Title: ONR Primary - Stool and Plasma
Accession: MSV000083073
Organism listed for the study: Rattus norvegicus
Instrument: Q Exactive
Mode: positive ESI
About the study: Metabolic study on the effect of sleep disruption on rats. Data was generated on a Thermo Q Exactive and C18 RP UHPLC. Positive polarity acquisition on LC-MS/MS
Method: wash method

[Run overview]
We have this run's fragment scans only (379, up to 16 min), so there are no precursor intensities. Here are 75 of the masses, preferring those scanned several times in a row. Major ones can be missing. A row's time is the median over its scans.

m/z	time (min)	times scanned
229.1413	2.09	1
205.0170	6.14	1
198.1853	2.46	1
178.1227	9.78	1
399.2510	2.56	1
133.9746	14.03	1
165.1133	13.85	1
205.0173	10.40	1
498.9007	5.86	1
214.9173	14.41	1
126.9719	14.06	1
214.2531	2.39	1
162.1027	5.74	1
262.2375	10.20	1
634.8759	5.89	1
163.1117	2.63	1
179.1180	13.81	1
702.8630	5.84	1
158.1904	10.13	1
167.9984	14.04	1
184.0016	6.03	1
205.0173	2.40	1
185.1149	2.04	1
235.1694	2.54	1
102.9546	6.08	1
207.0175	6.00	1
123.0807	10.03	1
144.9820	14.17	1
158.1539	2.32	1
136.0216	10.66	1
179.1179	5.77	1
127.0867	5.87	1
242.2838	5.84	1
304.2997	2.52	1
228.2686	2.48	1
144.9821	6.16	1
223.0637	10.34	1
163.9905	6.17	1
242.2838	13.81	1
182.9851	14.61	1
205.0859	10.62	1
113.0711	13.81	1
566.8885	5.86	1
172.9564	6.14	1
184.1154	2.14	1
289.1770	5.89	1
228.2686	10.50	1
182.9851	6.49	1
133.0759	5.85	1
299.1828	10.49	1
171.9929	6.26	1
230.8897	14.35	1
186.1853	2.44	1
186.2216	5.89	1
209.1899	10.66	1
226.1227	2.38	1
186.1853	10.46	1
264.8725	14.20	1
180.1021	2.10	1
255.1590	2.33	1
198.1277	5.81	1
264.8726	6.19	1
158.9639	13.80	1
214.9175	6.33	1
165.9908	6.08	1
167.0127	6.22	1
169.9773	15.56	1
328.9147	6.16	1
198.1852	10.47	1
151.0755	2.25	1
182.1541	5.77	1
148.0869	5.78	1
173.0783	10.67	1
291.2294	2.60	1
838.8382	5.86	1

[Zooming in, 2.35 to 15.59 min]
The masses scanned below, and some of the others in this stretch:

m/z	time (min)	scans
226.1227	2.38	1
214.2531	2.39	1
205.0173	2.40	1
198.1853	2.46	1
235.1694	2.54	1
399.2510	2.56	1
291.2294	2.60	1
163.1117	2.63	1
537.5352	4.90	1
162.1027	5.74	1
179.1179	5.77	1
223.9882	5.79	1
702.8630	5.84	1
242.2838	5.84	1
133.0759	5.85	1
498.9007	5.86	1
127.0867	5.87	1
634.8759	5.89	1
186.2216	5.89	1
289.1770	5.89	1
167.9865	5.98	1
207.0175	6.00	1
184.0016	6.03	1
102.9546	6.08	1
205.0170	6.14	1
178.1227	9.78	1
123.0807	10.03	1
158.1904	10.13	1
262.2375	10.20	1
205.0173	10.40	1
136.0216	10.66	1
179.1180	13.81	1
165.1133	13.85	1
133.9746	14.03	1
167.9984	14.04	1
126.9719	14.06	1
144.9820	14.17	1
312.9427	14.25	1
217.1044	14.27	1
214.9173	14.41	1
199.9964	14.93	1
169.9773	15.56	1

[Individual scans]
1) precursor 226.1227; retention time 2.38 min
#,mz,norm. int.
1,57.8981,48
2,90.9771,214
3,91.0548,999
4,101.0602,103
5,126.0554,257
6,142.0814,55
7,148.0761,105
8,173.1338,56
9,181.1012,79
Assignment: Ion formula probably C15H16NO+. This spectrum alone may not be enough to confirm it.
Peak assignments: 91.0548: C7H7+ (loss of C8H9NO); 148.0761: C9H10NO+ (loss of C6H6); 181.1012: C14H13+ (loss of CH3NO)
Candidates for C15H15NO [M+H]+, with the chance of each: N,N-dibenzylformamide, O=CN(Cc1ccccc1)Cc1ccccc1 0.25; N-Benzyl-2-phenylacetamide, O=C(Cc1ccccc1)NCc1ccccc1 0.09; none of these 0.66

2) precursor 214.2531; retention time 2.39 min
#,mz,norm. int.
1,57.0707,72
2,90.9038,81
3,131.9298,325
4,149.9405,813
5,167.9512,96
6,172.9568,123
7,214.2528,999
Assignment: Ion formula probably C14H32N+. Much of the strong signal is not assigned to this ion.

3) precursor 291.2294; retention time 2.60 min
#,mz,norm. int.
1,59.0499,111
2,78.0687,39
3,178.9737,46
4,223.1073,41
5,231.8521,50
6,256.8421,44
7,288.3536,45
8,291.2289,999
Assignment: Ion formula C17H32NaO2+; adduct and structure open. This ion alone may not settle the call.

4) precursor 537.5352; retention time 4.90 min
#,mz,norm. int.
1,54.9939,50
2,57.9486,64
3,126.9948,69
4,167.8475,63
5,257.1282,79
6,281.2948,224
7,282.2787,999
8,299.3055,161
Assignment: Tentatively N-[2-(hexadecanoylamino)ethyl]hexadecanamide, CCCCCCCCCCCCCCCC(=O)NCCNC(=O)CCCCCCCCCCCCCCC or a related isomer (C34H68N2O2, [M+H]+). Class: Fatty Acyls.
Peak assignments: 281.2948: C18H37N2+; 282.2787: C18H36NO+; 299.3055: C18H39N2O+
Candidates for C34H68N2O2 [M+H]+, with the chance of each: N-[2-(hexadecanoylamino)ethyl]hexadecanamide, CCCCCCCCCCCCCCCC(=O)NCCNC(=O)CCCCCCCCCCCCCCC 0.41; 2-hexyl-N-[2-(2-hexyldecanoylamino)ethyl]decanamide, CCCCCCCCC(CCCCCC)C(=O)NCCNC(=O)C(CCCCCC)CCCCCCCC 0.04; none of these 0.55

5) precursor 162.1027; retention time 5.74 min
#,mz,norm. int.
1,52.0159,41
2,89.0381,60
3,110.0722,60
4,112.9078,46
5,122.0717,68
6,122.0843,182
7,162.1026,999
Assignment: Likely formula C9H11N3 ([M+H]+, ion C9H12N3+).
Peak assignments: 89.0381: C7H5+ (loss of C2H7N3); 110.0722: C5H8N3+ (loss of C4H4); 122.0717: C6H8N3+ (loss of C3H4); 122.0843: C7H10N2+•; 162.1026: C9H12N3+ precursor

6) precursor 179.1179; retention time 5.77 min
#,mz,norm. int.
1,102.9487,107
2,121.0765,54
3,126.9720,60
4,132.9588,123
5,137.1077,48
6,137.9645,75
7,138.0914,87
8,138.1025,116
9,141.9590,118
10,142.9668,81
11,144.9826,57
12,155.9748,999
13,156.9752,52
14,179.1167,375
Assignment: Ion formula probably C10H15N2O+. This spectrum alone may not be enough to confirm it. Much of the strong signal is not assigned to this ion.

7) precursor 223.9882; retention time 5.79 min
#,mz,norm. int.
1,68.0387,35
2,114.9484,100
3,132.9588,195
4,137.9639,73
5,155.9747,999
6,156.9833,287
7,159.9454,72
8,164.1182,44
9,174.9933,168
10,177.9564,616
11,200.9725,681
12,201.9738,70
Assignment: Reads as inorganic or metal-containing ion.

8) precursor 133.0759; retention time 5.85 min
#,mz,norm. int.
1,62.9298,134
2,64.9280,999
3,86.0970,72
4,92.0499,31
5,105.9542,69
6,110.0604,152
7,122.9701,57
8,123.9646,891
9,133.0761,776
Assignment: Ion formula probably C8H9N2+. This spectrum alone may not be enough to confirm it. Much of the strong signal is not assigned to this ion.

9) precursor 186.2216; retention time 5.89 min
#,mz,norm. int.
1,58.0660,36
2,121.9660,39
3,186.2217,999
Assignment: Ion formula C12H28N+; adduct and structure open. A better scan would help confirm this.

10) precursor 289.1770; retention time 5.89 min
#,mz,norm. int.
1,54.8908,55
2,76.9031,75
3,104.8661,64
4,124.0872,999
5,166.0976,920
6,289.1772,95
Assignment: Ion formula probably C14H21N6O+.
Peak assignments: 124.0872: C6H10N3+ (loss of C8H11N3O); 166.0976: C8H12N3O+ (loss of C6H9N3); 289.1772: C14H21N6O+ precursor
Candidates for C14H20N6O [M+H]+, with the chance of each: Cc1cc(C)nc(NC2CCc3nn(C)c(=O)n3CC2)n1 0.16; none of these 0.84

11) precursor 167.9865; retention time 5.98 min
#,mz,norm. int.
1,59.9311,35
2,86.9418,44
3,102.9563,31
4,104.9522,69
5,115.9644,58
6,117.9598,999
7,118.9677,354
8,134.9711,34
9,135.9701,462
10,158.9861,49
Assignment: Reads as inorganic or metal-containing ion.

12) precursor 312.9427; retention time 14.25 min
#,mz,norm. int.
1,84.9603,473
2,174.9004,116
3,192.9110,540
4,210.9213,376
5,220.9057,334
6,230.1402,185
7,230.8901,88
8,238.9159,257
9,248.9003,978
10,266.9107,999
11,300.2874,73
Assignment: Reads as inorganic or metal-containing ion.

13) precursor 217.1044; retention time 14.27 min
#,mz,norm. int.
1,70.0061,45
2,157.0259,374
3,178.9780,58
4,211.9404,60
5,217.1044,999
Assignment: Reads as inorganic or metal-containing ion. A better scan would help confirm this.

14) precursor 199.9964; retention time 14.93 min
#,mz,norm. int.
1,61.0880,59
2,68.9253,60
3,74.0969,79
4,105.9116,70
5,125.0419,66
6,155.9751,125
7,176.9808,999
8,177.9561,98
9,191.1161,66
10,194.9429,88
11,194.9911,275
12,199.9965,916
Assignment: Reads as inorganic or metal-containing ion.

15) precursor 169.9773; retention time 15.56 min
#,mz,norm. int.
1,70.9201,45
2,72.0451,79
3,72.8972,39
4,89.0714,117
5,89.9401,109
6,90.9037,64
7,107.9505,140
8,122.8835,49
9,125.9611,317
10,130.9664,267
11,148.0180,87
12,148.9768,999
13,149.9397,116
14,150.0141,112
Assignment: Reads as inorganic or metal-containing ion.

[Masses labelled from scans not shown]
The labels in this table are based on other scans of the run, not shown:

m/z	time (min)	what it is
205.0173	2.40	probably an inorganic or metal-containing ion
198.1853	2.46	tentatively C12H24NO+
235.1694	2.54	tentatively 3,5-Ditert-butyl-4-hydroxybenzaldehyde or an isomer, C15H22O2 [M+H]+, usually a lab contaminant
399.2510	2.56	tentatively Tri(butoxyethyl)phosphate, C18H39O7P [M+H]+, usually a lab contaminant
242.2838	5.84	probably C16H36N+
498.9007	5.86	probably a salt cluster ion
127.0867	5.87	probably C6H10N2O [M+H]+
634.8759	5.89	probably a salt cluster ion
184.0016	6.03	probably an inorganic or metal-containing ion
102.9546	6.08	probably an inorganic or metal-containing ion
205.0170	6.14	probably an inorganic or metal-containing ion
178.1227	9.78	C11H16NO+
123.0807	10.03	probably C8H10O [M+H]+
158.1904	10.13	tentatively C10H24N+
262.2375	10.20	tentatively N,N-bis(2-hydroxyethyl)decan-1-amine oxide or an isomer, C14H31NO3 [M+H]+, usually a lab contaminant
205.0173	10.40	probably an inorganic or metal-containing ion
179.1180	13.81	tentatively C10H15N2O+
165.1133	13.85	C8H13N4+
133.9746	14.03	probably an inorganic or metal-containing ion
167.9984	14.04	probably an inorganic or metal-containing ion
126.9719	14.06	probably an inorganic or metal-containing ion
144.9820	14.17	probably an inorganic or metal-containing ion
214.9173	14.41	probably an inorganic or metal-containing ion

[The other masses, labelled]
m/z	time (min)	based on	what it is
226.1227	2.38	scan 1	tentatively C15H16NO+
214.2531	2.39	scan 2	tentatively C14H32N+ (the spectrum may be mixed)
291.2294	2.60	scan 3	probably C17H32NaO2+
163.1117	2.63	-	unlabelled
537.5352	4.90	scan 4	tentatively N-[2-(hexadecanoylamino)ethyl]hexadecanamide or an isomer, C34H68N2O2 [M+H]+, usually a lab contaminant
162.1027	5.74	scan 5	probably C9H11N3 [M+H]+
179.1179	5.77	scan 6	tentatively C10H15N2O+ (the spectrum may be mixed)
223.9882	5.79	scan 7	probably an inorganic or metal-containing ion
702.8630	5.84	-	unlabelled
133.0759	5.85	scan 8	tentatively C8H9N2+ (the spectrum may be mixed)
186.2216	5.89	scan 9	probably C12H28N+
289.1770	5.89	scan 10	tentatively C14H21N6O+
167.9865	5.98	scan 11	probably an inorganic or metal-containing ion
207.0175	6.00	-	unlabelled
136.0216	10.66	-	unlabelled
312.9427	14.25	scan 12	probably an inorganic or metal-containing ion
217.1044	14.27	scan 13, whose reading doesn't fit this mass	unlabelled
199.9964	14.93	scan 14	probably an inorganic or metal-containing ion
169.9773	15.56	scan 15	probably an inorganic or metal-containing ion